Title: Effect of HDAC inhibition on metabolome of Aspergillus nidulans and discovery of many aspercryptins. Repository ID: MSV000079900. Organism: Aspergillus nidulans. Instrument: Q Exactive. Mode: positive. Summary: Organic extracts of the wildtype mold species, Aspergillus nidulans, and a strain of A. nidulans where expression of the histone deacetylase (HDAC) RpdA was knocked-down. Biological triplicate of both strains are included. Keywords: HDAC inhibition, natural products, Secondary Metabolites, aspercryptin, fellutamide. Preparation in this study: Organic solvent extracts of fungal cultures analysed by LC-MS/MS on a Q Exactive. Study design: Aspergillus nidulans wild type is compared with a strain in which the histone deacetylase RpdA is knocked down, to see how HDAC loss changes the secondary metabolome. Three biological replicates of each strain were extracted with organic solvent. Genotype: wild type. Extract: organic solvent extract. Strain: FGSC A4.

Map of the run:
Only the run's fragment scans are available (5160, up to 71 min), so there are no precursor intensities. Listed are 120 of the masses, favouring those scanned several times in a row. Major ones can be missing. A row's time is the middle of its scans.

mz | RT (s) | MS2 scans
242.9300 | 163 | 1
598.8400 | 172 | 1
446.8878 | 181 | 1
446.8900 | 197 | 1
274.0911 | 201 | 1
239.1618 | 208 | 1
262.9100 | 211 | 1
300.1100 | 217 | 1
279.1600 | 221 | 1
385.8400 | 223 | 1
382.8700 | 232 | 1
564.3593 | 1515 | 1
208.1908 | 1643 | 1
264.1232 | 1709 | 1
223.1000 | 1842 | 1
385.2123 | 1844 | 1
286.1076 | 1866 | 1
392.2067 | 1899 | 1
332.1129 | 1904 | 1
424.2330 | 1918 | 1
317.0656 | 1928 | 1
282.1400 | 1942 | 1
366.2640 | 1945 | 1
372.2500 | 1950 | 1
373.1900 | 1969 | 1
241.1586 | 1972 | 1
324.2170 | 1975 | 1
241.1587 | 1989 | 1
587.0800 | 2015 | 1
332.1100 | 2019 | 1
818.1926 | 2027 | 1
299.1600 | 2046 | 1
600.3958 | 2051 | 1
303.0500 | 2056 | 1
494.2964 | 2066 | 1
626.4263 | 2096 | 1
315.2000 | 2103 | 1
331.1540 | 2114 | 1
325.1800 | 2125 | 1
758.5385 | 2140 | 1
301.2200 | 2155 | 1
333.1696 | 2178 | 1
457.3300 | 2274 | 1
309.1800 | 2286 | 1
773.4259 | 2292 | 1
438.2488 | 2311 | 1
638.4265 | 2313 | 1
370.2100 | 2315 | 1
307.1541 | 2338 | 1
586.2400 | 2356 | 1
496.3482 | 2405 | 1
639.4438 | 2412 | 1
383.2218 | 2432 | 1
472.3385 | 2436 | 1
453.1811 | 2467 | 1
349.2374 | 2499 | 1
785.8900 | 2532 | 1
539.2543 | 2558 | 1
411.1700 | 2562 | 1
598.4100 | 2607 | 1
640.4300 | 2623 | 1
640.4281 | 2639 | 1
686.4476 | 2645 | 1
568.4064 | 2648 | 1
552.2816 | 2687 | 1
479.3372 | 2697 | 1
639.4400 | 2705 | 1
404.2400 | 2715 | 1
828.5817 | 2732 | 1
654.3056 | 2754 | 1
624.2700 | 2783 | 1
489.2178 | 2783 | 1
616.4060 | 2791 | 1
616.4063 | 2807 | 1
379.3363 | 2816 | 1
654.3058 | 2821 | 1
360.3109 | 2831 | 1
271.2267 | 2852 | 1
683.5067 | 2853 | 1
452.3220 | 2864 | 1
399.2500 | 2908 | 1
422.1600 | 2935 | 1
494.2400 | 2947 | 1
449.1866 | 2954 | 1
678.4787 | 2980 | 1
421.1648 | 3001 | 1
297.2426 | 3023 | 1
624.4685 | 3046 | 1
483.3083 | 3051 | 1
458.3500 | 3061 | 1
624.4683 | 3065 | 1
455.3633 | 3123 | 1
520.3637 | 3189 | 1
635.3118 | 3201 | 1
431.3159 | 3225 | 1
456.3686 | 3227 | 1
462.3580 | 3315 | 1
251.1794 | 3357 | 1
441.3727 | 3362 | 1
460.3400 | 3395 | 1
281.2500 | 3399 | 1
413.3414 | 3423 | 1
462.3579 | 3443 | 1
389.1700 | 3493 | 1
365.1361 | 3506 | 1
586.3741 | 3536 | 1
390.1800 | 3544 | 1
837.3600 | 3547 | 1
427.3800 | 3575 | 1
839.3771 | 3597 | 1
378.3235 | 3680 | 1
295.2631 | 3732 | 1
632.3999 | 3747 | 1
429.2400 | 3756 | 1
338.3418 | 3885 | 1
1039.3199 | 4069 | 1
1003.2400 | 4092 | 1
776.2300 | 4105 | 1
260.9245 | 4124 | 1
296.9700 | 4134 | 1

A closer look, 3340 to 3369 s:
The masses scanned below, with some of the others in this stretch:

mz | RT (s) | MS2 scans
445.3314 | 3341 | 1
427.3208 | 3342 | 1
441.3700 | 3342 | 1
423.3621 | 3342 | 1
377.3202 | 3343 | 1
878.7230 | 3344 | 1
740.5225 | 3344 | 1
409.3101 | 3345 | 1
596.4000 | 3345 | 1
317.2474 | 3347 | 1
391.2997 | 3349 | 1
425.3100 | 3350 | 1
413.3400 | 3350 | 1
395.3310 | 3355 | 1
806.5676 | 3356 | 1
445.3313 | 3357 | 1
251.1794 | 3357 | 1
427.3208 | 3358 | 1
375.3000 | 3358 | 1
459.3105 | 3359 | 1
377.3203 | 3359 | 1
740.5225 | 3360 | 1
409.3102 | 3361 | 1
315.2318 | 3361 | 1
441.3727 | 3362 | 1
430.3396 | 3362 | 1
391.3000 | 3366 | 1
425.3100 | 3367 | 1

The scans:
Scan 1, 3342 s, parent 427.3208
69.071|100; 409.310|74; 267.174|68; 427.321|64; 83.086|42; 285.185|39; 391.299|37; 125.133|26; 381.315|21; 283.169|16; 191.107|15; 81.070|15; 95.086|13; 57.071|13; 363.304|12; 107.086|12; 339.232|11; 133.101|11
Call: Composition C28H43O3+; not identified further. Class: Steroids and steroid derivatives.
Peak assignments:
57.071 C4H9+
69.071 C5H9+
81.070 C6H9+
83.086 C6H11+
95.086 C7H11+
107.086 C8H11+
125.133 C9H17+
133.101 C10H13+
191.107 C12H15O2+
267.174 C19H23O+
283.169 C19H23O2+
285.185 C19H25O2+
339.232 C23H31O2+
381.315 C27H41O+
391.299 C28H39O+
409.310 C28H41O2+
427.321 C28H43O3+ (precursor)

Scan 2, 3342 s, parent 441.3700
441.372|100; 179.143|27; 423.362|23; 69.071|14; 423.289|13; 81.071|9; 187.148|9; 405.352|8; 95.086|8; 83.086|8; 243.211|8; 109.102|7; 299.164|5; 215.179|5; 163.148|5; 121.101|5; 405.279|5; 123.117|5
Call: Small ions: 163.148 C12H19+, 123.117 C9H15+, 121.101 C9H13+, 109.102 C8H13+, 95.086 C7H11+, 83.086 C6H11+, 81.071 C6H9+, 69.071 C5H9+.

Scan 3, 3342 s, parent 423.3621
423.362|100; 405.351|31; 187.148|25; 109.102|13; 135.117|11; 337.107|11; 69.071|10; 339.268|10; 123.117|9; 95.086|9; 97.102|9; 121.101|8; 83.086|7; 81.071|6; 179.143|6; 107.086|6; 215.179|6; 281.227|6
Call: Composition C30H47O+; not identified further.
Peak assignments:
69.071 C5H9+
81.071 C6H9+
83.086 C6H11+
95.086 C7H11+
97.102 C7H13+
107.086 C8H11+
109.102 C8H13+
121.101 C9H13+
123.117 C9H15+
135.117 C10H15+
179.143 C12H19O+
187.148 C14H19+
215.179 C16H23+
281.227 C21H29+
339.268 C24H35O+
405.351 C30H45+
423.362 C30H47O+ (precursor)

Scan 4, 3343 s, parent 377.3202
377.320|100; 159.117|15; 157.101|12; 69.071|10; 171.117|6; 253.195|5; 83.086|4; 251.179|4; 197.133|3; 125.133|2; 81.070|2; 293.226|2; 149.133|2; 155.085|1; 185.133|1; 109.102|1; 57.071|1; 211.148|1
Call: Composition C28H41+; not identified further.
Candidates for C28H44O2 [M+H-2H2O]+, with the chance of each:
0.06 CC1=C(C=CC2=CCCC3(C)C2CCC3C(C)C=CC(C)C(C)C)CC(O)CC1O
0.05 CC(C)C(C)C=CC(C)C1CCC2C3=C(CCC21C)C1(C)CCC(O)CC1(O)C=C3 (in silico)
0.89 something else
Peak assignments:
57.071 C4H9+
69.071 C5H9+
81.070 C6H9+
83.086 C6H11+
109.102 C8H13+
125.133 C9H17+
149.133 C11H17+
155.085 C12H11+
157.101 C12H13+
159.117 C12H15+
171.117 C13H15+
185.133 C14H17+
197.133 C15H17+
211.148 C16H19+
251.179 C19H23+
253.195 C19H25+
293.226 C22H29+
377.320 C28H41+ (precursor)

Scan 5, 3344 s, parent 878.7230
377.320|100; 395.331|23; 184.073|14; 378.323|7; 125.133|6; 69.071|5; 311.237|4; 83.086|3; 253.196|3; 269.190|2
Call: Best ion formula, uncertain: C56H96NO6+.
Peak assignments:
69.071 C5H9+
125.133 C9H17+
311.237 C22H31O+
377.320 C28H41+
395.331 C28H43O+

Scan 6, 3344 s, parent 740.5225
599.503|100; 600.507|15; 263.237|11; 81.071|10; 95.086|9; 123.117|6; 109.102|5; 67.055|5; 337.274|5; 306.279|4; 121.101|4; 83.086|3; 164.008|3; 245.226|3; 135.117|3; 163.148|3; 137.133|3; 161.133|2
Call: Fragments are those of a phosphatidylethanolamine. Mass fits PE 36:4, C41H74NO8P, as [M+H]+.
Peak assignments:
67.055 C5H7+
81.071 C6H9+
95.086 C7H11+
109.102 C8H13+
123.117 C9H15+
263.237 C18H31O+
337.274 C21H37O3+
599.503 C39H67O4+

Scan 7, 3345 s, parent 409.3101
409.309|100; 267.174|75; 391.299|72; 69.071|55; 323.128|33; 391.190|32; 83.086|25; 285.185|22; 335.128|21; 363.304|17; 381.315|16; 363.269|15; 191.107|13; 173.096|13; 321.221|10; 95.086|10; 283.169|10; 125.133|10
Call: Composition C28H41O2+; not identified further. Class: Steroids and steroid derivatives.
Peak assignments:
69.071 C5H9+
83.086 C6H11+
95.086 C7H11+
125.133 C9H17+
173.096 C12H13O+
191.107 C12H15O2+
267.174 C19H23O+
283.169 C19H23O2+
285.185 C19H25O2+
321.221 C23H29O+
363.269 C26H35O+
381.315 C27H41O+
391.299 C28H39O+
409.309 C28H41O2+ (precursor)

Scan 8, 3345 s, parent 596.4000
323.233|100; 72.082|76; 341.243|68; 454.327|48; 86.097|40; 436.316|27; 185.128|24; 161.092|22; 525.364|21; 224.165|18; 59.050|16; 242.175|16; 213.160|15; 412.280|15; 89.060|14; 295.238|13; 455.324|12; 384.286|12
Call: Likely formula C30H53N5O7 ([M+H]+, ion C30H54N5O7+). Class: Peptidomimetics.
Peak assignments:
59.050 C3H7O+
72.082 C4H10N+
86.097 C5H12N+
161.092 C6H13N2O3+
185.128 C9H17N2O2+
213.160 C11H21N2O2+
224.165 C13H22NO2+
242.175 C13H24NO3+
295.238 C17H31N2O2+
384.286 C20H38N3O4+
412.280 C21H38N3O5+
454.327 C24H44N3O5+
455.324 C23H43N4O5+
525.364 C27H49N4O6+

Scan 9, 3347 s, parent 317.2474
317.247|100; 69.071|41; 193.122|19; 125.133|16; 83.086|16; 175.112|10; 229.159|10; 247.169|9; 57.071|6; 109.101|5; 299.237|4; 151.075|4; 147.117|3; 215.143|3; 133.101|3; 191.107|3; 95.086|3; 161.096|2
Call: Composition C21H33O2+; not identified further.
Peak assignments:
57.071 C4H9+
69.071 C5H9+
83.086 C6H11+
95.086 C7H11+
109.101 C8H13+
125.133 C9H17+
133.101 C10H13+
147.117 C11H15+
151.075 C9H11O2+
161.096 C11H13O+
175.112 C12H15O+
191.107 C12H15O2+
193.122 C12H17O2+
215.143 C15H19O+
229.159 C16H21O+
247.169 C16H23O2+
299.237 C21H31O+
317.247 C21H33O2+ (precursor)

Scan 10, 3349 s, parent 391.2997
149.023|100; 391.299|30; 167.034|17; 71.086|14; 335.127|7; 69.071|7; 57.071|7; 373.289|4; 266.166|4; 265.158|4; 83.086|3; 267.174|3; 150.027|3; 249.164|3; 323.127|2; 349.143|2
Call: Best ion formula, uncertain: C28H39O+. Another ion of the same compound would help confirm this. Some main peaks are unassigned, so the spectrum may be mixed.

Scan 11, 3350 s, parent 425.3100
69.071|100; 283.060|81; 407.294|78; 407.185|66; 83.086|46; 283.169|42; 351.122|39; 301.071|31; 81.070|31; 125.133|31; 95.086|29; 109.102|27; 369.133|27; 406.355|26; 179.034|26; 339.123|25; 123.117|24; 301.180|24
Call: Small ions: 125.133 C9H17+, 123.117 C9H15+, 109.102 C8H13+, 95.086 C7H11+, 83.086 C6H11+, 81.070 C6H9+, 69.071 C5H9+.

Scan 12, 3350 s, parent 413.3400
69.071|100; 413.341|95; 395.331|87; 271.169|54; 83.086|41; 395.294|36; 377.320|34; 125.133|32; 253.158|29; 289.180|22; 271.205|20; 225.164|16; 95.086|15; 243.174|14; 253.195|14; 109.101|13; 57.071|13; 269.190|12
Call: Composition C28H45O2+; not identified further.
Candidates for C28H44O2 [M+H]+, with the chance of each:
0.05 1alpha-hydroxyvitamin D2, C=C1C(=CC=C2CCCC3(C)C2CCC3C(C)C=CC(C)C(C)C)CC(O)CC1O
0.05 5,6-Epoxyergosterol, CC(C)C(C)C=CC(C)C1CCC2C3=CC4OC45CC(O)CCC5(C)C3CCC21C
0.90 something else
Peak assignments:
57.071 C4H9+
69.071 C5H9+
83.086 C6H11+
95.086 C7H11+
109.101 C8H13+
125.133 C9H17+
225.164 C17H21+
243.174 C17H23O+
253.195 C19H25+
269.190 C19H25O+
271.169 C18H23O2+
271.205 C19H27O+
377.320 C28H41+
395.331 C28H43O+
413.341 C28H45O2+ (precursor)

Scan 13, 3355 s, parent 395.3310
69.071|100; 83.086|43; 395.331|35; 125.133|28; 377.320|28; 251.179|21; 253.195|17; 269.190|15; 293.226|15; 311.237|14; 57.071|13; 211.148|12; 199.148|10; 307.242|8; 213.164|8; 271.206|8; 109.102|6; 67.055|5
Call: Likely formula C28H42O ([M+H]+, ion C28H43O+). Class: Steroids and steroid derivatives.
Candidates, with the chance of each:
0.18 CC(C)C(C)C=CC(C)C1CC=C2C3=C(CCC21C)C1(C)CCC(O)CC1=CC3 as [M+H]+
0.14 Cerevisterol, CC(C)C(C)C=CC(C)C1CCC2C3=CC(O)C4(O)CC(O)CCC4(C)C3CCC21C as [M+H-2H2O]+
0.68 something else
Peak assignments:
57.071 C4H9+
67.055 C5H7+
69.071 C5H9+
83.086 C6H11+
109.102 C8H13+
125.133 C9H17+
199.148 C15H19+
211.148 C16H19+
213.164 C16H21+
251.179 C19H23+
253.195 C19H25+
269.190 C19H25O+
271.206 C19H27O+
293.226 C22H29+
307.242 C23H31+
311.237 C22H31O+
377.320 C28H41+
395.331 C28H43O+ (precursor)

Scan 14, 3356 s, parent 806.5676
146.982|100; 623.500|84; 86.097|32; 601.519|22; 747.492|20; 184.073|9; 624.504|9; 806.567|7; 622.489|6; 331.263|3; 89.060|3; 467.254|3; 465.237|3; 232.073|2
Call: Best ion formula, uncertain: C44H82NNaO8P+. Class: Glycerophospholipids.
Peak assignments:
86.097 C5H12N+
146.982 C2H5NaO4P+
806.567 C44H82NNaO8P+ (precursor)

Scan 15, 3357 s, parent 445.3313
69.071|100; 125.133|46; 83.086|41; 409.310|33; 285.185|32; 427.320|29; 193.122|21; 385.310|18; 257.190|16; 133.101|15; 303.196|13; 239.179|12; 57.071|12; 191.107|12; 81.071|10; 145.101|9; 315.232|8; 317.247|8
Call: Composition C28H45O4+; not identified further.
Peak assignments:
57.071 C4H9+
69.071 C5H9+
81.071 C6H9+
83.086 C6H11+
125.133 C9H17+
133.101 C10H13+
145.101 C11H13+
191.107 C12H15O2+
193.122 C12H17O2+
239.179 C18H23+
257.190 C18H25O+
285.185 C19H25O2+
303.196 C19H27O3+
315.232 C21H31O2+
317.247 C21H33O2+
385.310 C26H41O2+
409.310 C28H41O2+
427.320 C28H43O3+

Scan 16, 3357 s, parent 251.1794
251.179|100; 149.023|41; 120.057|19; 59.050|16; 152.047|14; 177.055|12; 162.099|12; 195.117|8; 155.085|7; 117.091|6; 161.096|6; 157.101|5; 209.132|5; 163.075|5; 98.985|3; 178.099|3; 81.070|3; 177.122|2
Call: Best ion formula, uncertain: C19H23+. May be an in-source fragment. Some main peaks are unassigned, so the spectrum may be mixed.

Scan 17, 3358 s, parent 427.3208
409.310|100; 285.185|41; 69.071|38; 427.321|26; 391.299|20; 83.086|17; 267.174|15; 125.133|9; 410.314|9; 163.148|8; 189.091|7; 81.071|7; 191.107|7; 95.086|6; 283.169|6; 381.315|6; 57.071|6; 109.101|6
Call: Composition C28H43O3+; not identified further. Class: Steroids and steroid derivatives.
Peak assignments:
57.071 C4H9+
69.071 C5H9+
81.071 C6H9+
83.086 C6H11+
95.086 C7H11+
109.101 C8H13+
125.133 C9H17+
163.148 C12H19+
189.091 C12H13O2+
191.107 C12H15O2+
267.174 C19H23O+
283.169 C19H23O2+
285.185 C19H25O2+
381.315 C27H41O+
391.299 C28H39O+
409.310 C28H41O2+
427.321 C28H43O3+ (precursor)

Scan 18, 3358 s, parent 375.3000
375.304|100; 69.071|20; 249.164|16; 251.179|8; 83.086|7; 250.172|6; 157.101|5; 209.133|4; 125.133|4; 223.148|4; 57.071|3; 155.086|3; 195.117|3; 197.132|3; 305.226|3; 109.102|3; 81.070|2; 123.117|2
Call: Tentative formulas, best first: C23H39N2O2+, score 0.37. Small ions: 157.101 C12H13+, 155.086 C12H11+, 125.133 C9H17+, 123.117 C9H15+, 109.102 C8H13+, 83.086 C6H11+, 81.070 C6H9+, 69.071 C5H9+, 57.071 C4H9+.

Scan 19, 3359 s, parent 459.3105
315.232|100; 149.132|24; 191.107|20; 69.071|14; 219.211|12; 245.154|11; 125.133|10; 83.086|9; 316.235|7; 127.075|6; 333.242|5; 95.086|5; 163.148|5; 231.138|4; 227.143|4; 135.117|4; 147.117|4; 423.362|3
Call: Composition C28H43O5+; not identified further. Class: Prenol lipids.
Peak assignments:
69.071 C5H9+
83.086 C6H11+
95.086 C7H11+
125.133 C9H17+
127.075 C7H11O2+
149.132 C11H17+
163.148 C12H19+
191.107 C12H15O2+
219.211 C16H27+
231.138 C15H19O2+
245.154 C16H21O2+
315.232 C21H31O2+
333.242 C21H33O3+

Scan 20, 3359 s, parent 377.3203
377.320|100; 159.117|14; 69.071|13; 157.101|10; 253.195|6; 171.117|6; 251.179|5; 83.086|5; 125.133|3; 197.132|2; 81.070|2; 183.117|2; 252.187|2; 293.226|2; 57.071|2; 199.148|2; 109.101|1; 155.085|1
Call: Composition C28H41+; not identified further.
Candidates for C28H44O2 [M+H-2H2O]+, with the chance of each:
0.06 CC1=C(C=CC2=CCCC3(C)C2CCC3C(C)C=CC(C)C(C)C)CC(O)CC1O
0.05 CC(C)C(C)C=CC(C)C1CCC2C3=C(CCC21C)C1(C)CCC(O)CC1(O)C=C3 (in silico)
0.89 something else
Peak assignments:
57.071 C4H9+
69.071 C5H9+
81.070 C6H9+
83.086 C6H11+
109.101 C8H13+
125.133 C9H17+
155.085 C12H11+
157.101 C12H13+
159.117 C12H15+
171.117 C13H15+
183.117 C14H15+
197.132 C15H17+
199.148 C15H19+
251.179 C19H23+
252.187 C19H24+•
253.195 C19H25+
293.226 C22H29+
377.320 C28H41+ (precursor)

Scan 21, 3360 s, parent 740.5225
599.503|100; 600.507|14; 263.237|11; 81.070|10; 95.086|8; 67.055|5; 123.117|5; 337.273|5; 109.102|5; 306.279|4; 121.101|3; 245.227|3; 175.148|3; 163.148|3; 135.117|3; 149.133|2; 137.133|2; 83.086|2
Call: PE 36:4, C41H74NO8P, [M+H]+; phosphatidylethanolamine by its class-specific fragments.
Peak assignments:
67.055 C5H7+
81.070 C6H9+
95.086 C7H11+
109.102 C8H13+
123.117 C9H15+
263.237 C18H31O+
306.279 C20H36NO+
599.503 C39H67O4+

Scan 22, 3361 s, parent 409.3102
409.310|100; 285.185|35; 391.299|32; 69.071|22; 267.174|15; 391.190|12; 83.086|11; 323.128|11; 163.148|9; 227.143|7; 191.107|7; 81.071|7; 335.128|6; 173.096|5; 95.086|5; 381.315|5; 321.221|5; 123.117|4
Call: Composition C28H41O2+; not identified further. Class: Steroids and steroid derivatives.
Peak assignments:
69.071 C5H9+
81.071 C6H9+
83.086 C6H11+
95.086 C7H11+
123.117 C9H15+
163.148 C12H19+
173.096 C12H13O+
191.107 C12H15O2+
227.143 C16H19O+
267.174 C19H23O+
285.185 C19H25O2+
321.221 C23H29O+
381.315 C27H41O+
391.299 C28H39O+
409.310 C28H41O2+ (precursor)

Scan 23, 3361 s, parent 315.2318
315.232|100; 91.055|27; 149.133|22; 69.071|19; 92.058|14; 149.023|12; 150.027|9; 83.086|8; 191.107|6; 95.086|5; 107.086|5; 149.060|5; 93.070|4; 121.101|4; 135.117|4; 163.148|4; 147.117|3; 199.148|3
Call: Composition C21H31O2+; not identified further.
Peak assignments:
69.071 C5H9+
83.086 C6H11+
91.055 C7H7+
93.070 C7H9+
95.086 C7H11+
107.086 C8H11+
121.101 C9H13+
135.117 C10H15+
147.117 C11H15+
149.060 C9H9O2+
149.133 C11H17+
163.148 C12H19+
191.107 C12H15O2+
199.148 C15H19+
315.232 C21H31O2+ (precursor)

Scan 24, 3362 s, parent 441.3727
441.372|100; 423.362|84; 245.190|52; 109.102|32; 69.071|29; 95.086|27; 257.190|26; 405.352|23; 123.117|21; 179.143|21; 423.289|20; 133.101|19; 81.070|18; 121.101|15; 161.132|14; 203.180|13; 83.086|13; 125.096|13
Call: Composition C30H49O2+; not identified further.
Peak assignments:
69.071 C5H9+
81.070 C6H9+
83.086 C6H11+
95.086 C7H11+
109.102 C8H13+
121.101 C9H13+
123.117 C9H15+
125.096 C8H13O+
133.101 C10H13+
161.132 C12H17+
179.143 C12H19O+
203.180 C15H23+
245.190 C17H25O+
257.190 C18H25O+
405.352 C30H45+
423.362 C30H47O+
441.372 C30H49O2+ (precursor)

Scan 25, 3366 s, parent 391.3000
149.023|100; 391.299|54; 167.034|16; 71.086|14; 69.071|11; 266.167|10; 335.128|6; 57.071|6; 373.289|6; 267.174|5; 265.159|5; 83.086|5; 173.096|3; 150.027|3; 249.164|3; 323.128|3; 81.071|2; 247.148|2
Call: Composition C28H39O+; not identified further. Another ion of the same compound would help confirm this. Some main peaks are unassigned, so the spectrum may be mixed.

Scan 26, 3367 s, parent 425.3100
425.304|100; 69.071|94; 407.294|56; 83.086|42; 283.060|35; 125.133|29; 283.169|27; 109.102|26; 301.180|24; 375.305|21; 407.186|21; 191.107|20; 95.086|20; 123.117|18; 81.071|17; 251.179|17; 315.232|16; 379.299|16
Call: Small ions: 125.133 C9H17+, 123.117 C9H15+, 109.102 C8H13+, 95.086 C7H11+, 83.086 C6H11+, 81.071 C6H9+, 69.071 C5H9+.

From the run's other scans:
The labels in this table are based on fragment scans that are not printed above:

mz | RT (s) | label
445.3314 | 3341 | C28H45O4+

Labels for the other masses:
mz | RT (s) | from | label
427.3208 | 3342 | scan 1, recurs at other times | C28H43O3+ (perhaps background, or a peak's tail)
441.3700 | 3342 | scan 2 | unknown
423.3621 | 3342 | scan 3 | C30H47O+
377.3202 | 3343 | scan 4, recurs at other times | C28H41+ (perhaps background, or a peak's tail)
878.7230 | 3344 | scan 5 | tentatively C56H96NO6+
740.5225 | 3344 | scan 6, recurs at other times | PE 36:4, C41H74NO8P [M+H]+ (perhaps background, or a peak's tail)
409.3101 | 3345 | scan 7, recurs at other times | C28H41O2+ (perhaps background, or a peak's tail)
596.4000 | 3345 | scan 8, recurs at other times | probably C30H53N5O7 [M+H]+ (perhaps background, or a peak's tail)
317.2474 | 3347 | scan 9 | C21H33O2+
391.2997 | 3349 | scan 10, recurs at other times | tentatively C28H39O+ (the spectrum may be mixed) (perhaps background, or a peak's tail)
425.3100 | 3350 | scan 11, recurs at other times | unknown (perhaps background, or a peak's tail)
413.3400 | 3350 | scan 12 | C28H45O2+
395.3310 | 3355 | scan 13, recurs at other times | probably C28H42O [M+H]+ (perhaps background, or a peak's tail)
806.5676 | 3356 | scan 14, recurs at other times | tentatively C44H82NNaO8P+ (perhaps background, or a peak's tail)
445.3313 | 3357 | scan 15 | C28H45O4+
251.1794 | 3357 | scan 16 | tentatively C19H23+ (the spectrum may be mixed)
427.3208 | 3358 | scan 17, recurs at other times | C28H43O3+ (perhaps background, or a peak's tail)
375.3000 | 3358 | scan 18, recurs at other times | unknown (perhaps background, or a peak's tail)
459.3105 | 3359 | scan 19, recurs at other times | C28H43O5+ (perhaps background, or a peak's tail)
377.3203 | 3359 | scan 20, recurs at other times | C28H41+ (perhaps background, or a peak's tail)
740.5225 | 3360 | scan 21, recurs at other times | PE 36:4, C41H74NO8P [M+H]+ (perhaps background, or a peak's tail)
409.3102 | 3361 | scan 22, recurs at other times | C28H41O2+ (perhaps background, or a peak's tail)
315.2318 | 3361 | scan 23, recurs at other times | C21H31O2+ (perhaps background, or a peak's tail)
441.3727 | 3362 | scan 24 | C30H49O2+
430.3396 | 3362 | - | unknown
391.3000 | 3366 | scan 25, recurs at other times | probably C28H39O+ (the spectrum may be mixed) (perhaps background, or a peak's tail)
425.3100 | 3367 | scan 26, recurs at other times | unknown (perhaps background, or a peak's tail)